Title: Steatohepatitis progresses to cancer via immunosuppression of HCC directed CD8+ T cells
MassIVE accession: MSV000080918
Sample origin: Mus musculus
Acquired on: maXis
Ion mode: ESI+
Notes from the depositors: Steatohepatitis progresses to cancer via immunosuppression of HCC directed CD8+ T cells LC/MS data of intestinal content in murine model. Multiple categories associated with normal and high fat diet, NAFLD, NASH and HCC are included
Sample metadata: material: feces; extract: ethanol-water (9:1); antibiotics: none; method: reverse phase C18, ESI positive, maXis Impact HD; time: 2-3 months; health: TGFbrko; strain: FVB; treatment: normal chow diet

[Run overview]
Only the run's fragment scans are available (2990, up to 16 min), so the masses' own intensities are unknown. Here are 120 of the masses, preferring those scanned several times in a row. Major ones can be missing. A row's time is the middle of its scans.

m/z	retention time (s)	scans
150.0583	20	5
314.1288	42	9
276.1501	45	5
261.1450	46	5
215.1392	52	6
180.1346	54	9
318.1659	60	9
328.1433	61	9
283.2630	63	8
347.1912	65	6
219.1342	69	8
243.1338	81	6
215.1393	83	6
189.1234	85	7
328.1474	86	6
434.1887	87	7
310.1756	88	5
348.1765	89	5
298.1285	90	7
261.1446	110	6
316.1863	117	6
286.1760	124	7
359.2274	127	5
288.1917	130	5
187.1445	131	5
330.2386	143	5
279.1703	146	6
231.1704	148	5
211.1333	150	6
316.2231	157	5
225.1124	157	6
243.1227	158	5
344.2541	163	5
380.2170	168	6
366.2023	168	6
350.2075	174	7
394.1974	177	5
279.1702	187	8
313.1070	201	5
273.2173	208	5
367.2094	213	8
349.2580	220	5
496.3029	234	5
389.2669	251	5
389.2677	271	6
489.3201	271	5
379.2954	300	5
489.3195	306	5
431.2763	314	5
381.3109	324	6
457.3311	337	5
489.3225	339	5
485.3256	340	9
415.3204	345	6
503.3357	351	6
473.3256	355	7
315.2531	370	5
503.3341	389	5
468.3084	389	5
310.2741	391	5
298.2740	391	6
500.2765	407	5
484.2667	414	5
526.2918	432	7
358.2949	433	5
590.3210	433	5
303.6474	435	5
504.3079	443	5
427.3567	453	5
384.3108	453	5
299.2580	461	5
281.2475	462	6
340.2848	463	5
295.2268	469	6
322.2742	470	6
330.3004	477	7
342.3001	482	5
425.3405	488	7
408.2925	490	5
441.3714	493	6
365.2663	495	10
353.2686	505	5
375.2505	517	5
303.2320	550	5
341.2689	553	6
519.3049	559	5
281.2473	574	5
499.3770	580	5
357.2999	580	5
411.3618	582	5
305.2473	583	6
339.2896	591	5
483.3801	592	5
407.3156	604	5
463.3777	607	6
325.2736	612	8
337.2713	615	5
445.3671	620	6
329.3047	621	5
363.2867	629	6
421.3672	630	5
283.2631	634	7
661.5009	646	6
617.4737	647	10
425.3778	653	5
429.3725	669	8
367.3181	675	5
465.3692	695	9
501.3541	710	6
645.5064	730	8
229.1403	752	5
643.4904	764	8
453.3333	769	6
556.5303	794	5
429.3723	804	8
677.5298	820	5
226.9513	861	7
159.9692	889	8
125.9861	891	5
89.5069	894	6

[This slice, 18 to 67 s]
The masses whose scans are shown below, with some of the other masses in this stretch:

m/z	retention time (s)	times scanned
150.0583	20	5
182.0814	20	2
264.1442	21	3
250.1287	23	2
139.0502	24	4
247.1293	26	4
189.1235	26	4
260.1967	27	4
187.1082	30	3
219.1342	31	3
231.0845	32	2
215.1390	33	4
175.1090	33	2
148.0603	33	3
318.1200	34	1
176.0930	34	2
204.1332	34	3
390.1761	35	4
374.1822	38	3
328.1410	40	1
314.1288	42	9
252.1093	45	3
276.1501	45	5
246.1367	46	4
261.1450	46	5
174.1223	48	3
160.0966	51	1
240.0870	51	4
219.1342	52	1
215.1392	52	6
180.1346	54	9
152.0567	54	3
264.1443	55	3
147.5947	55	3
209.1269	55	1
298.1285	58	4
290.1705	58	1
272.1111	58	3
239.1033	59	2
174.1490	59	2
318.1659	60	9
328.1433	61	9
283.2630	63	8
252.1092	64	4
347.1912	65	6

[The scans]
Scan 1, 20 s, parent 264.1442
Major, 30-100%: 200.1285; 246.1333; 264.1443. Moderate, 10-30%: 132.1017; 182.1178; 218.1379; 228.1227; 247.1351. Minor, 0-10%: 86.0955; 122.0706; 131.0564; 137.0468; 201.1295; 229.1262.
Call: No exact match. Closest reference: a known compound, CC(C)CC(NC(C=O)C(O)C(O)C(O)CO)C(=O)O ([M+H]+ 294.1547), shifted by -30.0106 (-CH2O). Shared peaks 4, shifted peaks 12. That gives C11H21NO6 ([M+H]+). The link is tentative.
Annotated peaks: 86.0955 = C5H12N+; 132.1017 = C6H14NO2+; 182.1178 = C10H16NO2+; 200.1285 = C10H18NO3+ loss of CH2O2 + H2O; 218.1379 = C10H20NO4+ loss of CH2O2; 228.1227 = C11H18NO4+ loss of 2 H2O; 246.1333 = C11H20NO5+ loss of H2O; 264.1443 = C11H22NO6+ (precursor)

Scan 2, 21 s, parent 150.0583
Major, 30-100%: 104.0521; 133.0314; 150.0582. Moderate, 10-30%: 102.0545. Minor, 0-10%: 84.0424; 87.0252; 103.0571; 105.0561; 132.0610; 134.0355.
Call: Methionine, CSCCC(N)C(=O)O; C5H11NO2S, [M+H]+. No standard was run. Class: Carboxylic acids and derivatives.
Candidates for C5H11NO2S [M+H]+, with the chance of each: Methionine, CSCCC(N)C(=O)O (91%); something else (9%)
Annotated peaks: 102.0545 = C4H8NO2+ loss of CH4S; 104.0521 = C4H10NS+ loss of CH2O2; 133.0314 = C5H9O2S+ loss of NH3; 150.0582 = C5H12NO2S+ (precursor)

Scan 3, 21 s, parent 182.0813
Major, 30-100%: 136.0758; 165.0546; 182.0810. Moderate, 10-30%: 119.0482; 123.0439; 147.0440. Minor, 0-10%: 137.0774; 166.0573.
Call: Putatively Tyrosine (C9H11NO3, [M+H]+): NC(Cc1ccc(O)cc1)C(=O)O A positional isomer or stereoisomer could give the same spectrum.
Annotated peaks: 123.0439 = C7H7O2+ loss of C2H5NO; 136.0758 = C8H10NO+ loss of CH2O2; 147.0440 = C9H7O2+ loss of H2O + NH3; 165.0546 = C9H9O3+ loss of NH3; 182.0810 = C9H12NO3+ (precursor)

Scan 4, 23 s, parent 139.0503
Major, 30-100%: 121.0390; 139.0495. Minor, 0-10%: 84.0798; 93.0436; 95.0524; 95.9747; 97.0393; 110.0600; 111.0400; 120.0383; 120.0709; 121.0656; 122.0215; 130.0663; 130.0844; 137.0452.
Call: C6H7N2O2+; most likely C6H6N2O2 as [M+H]+. No structure assigned.
Candidates for C6H6N2O2 [M+H]+, with the chance of each: Urocanic acid, O=C(O)C=Cc1cnc[nH]1 (34%); something else (66%)
Annotated peaks: 121.0390 = C6H5N2O+ loss of H2O

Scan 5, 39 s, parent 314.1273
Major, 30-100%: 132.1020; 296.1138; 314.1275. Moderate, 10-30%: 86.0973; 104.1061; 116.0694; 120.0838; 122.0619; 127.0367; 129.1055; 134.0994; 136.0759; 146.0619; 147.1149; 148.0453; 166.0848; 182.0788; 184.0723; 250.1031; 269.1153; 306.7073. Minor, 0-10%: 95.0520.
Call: By mass alone: 136.0759 C8H10NO+, 104.1061 C5H14NO+, 86.0973 C5H12N+. Often a marker: 104.1061 (choline); isomers are possible. No confident formula. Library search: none.

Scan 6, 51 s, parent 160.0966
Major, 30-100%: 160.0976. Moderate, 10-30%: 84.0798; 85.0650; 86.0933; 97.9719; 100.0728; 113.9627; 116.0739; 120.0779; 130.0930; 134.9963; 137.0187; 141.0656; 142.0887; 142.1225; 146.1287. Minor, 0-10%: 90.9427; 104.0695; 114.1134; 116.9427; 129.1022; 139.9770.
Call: Best ion formula, uncertain: C7H14NO3+.

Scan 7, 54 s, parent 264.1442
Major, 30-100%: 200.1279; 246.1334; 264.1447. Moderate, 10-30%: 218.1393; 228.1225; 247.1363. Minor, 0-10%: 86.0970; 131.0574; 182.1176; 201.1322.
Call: Level 3: related to the [M+H]+ ion of a known compound, CC(C)CC(NC(C=O)C(O)C(O)C(O)CO)C(=O)O, with -CH2O (-30.0106 Da). 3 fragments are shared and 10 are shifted. Likely C11H21NO6, observed as [M+H]+. The link is tentative.
Annotated peaks: 86.0970 = C5H12N+; 182.1176 = C10H16NO2+; 200.1279 = C10H18NO3+ loss of CH2O2 + H2O; 218.1393 = C10H20NO4+ loss of CH2O2; 228.1225 = C11H18NO4+ loss of 2 H2O; 246.1334 = C11H20NO5+ loss of H2O; 264.1447 = C11H22NO6+ (precursor)

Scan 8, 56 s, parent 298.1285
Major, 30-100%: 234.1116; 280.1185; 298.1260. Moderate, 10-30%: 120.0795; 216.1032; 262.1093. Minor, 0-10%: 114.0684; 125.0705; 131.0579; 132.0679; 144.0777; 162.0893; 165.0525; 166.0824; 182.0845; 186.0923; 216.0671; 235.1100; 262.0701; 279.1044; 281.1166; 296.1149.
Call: Best ion formula, uncertain: C14H20NO6+.
Annotated peaks: 186.0923 = C12H12NO+; 216.1032 = C13H14NO2+; 234.1116 = C13H16NO3+ loss of CH2O2 + H2O; 280.1185 = C14H18NO5+ loss of H2O; 298.1260 = C14H20NO6+ (precursor)

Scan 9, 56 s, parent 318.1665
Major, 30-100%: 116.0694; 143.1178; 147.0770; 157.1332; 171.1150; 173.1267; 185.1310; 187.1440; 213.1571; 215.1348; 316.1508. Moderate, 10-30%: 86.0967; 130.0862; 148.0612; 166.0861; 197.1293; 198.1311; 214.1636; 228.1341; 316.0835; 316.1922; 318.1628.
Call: Best ion formula, uncertain: C13H24N3O6+. This spectrum alone may not be enough to confirm it.

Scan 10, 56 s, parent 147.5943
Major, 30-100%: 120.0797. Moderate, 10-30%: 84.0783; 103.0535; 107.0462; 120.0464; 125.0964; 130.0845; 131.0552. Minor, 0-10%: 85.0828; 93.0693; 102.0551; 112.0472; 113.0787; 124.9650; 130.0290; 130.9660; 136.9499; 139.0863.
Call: No confident formula. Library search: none.

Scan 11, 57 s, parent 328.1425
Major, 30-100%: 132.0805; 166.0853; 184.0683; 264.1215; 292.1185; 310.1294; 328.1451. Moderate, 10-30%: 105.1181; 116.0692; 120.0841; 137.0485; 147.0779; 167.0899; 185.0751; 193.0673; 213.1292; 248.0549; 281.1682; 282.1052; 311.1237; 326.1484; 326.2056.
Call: By mass alone: 132.0805 C9H10N+. No confident formula. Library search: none.

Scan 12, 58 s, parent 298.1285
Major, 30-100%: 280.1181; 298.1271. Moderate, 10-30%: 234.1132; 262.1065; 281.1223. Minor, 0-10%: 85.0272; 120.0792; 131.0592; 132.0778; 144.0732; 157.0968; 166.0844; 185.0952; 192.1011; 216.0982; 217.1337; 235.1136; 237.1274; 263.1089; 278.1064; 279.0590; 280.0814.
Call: Best ion formula, uncertain: C14H20NO6+.
Annotated peaks: 185.0952 = C13H13O+; 192.1011 = C11H14NO2+; 234.1132 = C13H16NO3+ loss of CH2O2 + H2O; 262.1065 = C14H16NO4+ loss of 2 H2O; 280.1181 = C14H18NO5+ loss of H2O; 298.1271 = C14H20NO6+ (precursor)

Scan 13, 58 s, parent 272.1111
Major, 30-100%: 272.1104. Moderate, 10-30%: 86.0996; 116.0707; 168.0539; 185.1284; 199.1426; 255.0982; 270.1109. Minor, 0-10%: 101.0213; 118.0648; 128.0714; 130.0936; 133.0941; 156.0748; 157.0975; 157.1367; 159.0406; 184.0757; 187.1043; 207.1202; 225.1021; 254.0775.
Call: By mass alone: 128.0714 C6H10NO2+, 118.0648 C8H8N+, 116.0707 C5H10NO2+. No confident formula. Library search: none.

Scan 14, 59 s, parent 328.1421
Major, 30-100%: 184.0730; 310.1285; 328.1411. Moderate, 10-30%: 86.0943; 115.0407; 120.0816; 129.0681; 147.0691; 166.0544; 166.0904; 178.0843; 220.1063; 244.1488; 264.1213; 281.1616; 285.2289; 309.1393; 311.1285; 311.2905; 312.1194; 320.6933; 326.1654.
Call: Mass differences fit C6H10O5 to 166.0904. By mass alone: 120.0816 C8H10N+. Often a marker: 120.0816 (phenylalanine immonium); isomers are possible. No confident formula. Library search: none.

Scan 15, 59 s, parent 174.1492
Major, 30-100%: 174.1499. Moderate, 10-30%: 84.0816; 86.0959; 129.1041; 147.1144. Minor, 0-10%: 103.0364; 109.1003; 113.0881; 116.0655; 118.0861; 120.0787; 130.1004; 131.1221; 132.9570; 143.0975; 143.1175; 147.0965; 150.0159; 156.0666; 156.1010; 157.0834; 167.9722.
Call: C9H20NO2+; most likely C9H19NO2 as [M+H]+. No structure assigned.

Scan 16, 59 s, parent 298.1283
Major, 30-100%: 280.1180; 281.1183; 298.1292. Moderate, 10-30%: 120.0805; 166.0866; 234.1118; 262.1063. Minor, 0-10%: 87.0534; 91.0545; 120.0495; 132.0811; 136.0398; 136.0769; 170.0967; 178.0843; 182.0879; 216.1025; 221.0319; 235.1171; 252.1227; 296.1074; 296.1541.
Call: C14H20NO6+; most likely C14H19NO6 as [M+H]+. No structure assigned.
Annotated peaks: 91.0545 = C7H7+; 120.0805 = C8H10N+; 132.0811 = C9H10N+; 136.0398 = C7H6NO2+; 166.0866 = C9H12NO2+; 170.0967 = C12H12N+; 216.1025 = C13H14NO2+; 234.1118 = C13H16NO3+ loss of CH2O2 + H2O; 252.1227 = C13H18NO4+ loss of CH2O2; 262.1063 = C14H16NO4+ loss of 2 H2O; 280.1180 = C14H18NO5+ loss of H2O; 298.1292 = C14H20NO6+ (precursor)

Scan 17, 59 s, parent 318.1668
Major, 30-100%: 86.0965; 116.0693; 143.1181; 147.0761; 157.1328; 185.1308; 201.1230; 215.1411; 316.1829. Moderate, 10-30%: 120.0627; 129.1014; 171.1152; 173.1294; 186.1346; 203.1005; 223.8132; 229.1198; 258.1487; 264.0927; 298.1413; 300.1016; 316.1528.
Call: By mass alone: 147.0761 C5H11N2O3+, 143.1181 C7H15N2O+, 86.0965 C5H12N+. Often a marker: 86.0965 (leucine or isoleucine immonium); isomers are possible. No confident formula. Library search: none.

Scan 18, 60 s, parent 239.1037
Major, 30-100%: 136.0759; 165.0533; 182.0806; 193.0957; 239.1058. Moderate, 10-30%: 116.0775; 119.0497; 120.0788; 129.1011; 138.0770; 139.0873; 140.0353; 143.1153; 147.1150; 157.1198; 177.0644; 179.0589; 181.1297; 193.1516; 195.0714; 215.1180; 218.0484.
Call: By mass alone: 139.0873 C7H11N2O+, 136.0759 C8H10NO+. Often a marker: 136.0759 (tyrosine immonium); isomers are possible. No confident formula. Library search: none.

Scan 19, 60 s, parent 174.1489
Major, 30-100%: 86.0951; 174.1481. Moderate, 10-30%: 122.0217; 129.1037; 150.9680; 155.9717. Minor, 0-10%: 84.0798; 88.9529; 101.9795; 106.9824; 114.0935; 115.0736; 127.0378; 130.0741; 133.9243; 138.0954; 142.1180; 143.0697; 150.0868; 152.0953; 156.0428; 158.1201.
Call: C9H20NO2+; most likely C9H19NO2 as [M+H]+. No structure assigned.

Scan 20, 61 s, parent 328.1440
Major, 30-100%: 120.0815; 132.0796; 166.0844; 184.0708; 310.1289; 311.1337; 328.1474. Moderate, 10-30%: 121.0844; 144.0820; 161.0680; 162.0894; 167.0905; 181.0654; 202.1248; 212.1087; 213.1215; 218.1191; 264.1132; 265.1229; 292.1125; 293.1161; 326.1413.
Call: By mass alone: 120.0815 C8H10N+. Often a marker: 120.0815 (phenylalanine immonium); isomers are possible. No confident formula. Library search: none.

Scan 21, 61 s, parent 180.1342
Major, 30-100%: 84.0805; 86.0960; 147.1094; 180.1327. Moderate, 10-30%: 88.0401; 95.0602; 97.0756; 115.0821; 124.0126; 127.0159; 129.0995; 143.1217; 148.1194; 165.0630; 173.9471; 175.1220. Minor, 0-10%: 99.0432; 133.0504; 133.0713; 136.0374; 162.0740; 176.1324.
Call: By mass alone: 86.0960 C5H12N+, 84.0805 C5H10N+. Often a marker: 86.0960 (leucine or isoleucine immonium), 84.0805 (lysine or pipecolate immonium); isomers are possible. No confident formula. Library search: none.

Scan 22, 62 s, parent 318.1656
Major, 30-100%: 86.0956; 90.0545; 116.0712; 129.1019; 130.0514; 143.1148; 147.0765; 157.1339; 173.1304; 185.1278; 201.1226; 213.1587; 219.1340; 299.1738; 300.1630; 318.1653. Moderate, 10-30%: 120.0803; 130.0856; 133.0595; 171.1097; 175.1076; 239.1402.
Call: Best ion formula, uncertain: C13H24N3O6+. This spectrum alone may not be enough to confirm it.
Candidates for C13H23N3O6 [M+H]+, with the chance of each: Asp-Ile-Ala, CCC(C)C(NC(=O)C(N)CC(=O)O)C(=O)NC(C)C(=O)O (9%); Leu-Asp-Ala, CC(C)CC(N)C(=O)NC(CC(=O)O)C(=O)NC(C)C(=O)O (5%); Asp-Leu-Ala, CC(C)CC(NC(=O)C(N)CC(=O)O)C(=O)NC(C)C(=O)O (4%); something else (82%)
Annotated peaks: 86.0956 = C5H12N+; 90.0545 = C3H8NO2+; 116.0712 = C5H10NO2+; 120.0803 = C8H10N+; 129.1019 = C6H13N2O+; 130.0856 = C6H12NO2+; 147.0765 = C5H11N2O3+; 157.1339 = C8H17N2O+; 175.1076 = C7H15N2O3+; 185.1278 = C9H17N2O2+; 201.1226 = C9H17N2O3+; 213.1587 = C11H21N2O2+; 219.1340 = C9H19N2O4+ loss of C4H5NO2; 239.1402 = C12H19N2O3+ loss of CH5NO3; 318.1653 = C13H24N3O6+ (precursor)

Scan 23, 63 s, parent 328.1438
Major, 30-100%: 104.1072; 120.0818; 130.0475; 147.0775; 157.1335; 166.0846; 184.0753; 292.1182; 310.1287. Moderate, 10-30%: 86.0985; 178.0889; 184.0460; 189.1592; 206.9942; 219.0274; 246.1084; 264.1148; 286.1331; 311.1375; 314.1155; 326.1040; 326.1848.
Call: Mass differences fit C2H2O to 286.1331. By mass alone: 104.1072 C5H14NO+. Often a marker: 104.1072 (choline); isomers are possible. No confident formula. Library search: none.

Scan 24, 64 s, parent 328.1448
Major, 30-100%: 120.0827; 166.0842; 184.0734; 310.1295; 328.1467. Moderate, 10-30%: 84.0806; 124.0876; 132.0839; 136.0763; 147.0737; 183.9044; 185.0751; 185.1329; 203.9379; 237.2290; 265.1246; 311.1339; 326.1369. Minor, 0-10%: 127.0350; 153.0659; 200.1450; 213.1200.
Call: By mass alone: 153.0659 C7H9N2O2+, 84.0806 C5H10N+. Often a marker: 84.0806 (lysine or pipecolate immonium); isomers are possible. No confident formula. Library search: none.

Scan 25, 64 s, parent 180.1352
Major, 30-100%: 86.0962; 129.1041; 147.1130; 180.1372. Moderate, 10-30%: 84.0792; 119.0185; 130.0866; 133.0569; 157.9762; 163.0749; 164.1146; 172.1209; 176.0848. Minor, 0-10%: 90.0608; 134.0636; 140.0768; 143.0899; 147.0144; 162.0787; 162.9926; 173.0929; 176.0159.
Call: By mass alone: 147.1130 C6H15N2O2+, 86.0962 C5H12N+. Often a marker: 86.0962 (leucine or isoleucine immonium); isomers are possible. No confident formula. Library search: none.

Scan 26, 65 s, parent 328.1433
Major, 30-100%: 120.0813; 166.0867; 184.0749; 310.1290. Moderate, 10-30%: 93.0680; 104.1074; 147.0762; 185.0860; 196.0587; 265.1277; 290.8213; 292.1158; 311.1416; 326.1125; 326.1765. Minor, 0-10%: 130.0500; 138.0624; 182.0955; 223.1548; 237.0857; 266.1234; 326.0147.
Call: By mass alone: 147.0762 C5H11N2O3+, 130.0500 C5H8NO3+, 120.0813 C8H10N+, 104.1074 C5H14NO+. Often a marker: 120.0813 (phenylalanine immonium), 104.1074 (choline); isomers are possible. No confident formula. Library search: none.

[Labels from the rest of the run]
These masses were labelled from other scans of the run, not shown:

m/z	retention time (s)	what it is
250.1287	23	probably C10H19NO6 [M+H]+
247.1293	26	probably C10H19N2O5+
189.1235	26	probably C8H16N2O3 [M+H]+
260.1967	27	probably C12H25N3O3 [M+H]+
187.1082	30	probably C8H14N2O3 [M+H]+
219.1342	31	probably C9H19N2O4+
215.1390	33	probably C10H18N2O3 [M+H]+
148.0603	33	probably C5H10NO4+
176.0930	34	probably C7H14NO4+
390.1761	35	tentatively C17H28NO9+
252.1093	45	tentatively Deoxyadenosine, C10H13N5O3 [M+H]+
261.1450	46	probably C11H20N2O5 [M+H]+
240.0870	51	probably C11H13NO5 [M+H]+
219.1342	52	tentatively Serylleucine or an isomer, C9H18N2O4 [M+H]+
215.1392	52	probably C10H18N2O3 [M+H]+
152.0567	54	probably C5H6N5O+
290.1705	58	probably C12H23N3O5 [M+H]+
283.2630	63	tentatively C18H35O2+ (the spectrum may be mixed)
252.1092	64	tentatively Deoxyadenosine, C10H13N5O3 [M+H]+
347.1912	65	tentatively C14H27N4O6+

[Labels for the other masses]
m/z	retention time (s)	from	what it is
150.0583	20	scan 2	Methionine, C5H11NO2S [M+H]+
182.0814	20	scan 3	putatively Tyrosine, C9H11NO3 [M+H]+
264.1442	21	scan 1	probably C11H21NO6 [M+H]+
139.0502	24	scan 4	probably C6H6N2O2 [M+H]+
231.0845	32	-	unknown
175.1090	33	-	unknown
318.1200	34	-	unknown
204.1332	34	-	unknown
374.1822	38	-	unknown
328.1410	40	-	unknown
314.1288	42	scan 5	unknown
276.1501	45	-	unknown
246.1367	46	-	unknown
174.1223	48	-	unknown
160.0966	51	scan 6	tentatively C7H14NO3+
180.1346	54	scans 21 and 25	unknown
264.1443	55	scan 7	probably C11H21NO6 [M+H]+
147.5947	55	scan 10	unknown
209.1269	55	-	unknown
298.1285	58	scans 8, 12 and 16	probably C14H19NO6 [M+H]+
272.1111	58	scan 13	unknown
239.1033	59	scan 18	unknown
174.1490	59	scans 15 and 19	probably C9H19NO2 [M+H]+
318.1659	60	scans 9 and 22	tentatively C13H24N3O6+
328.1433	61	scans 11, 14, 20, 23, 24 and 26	unknown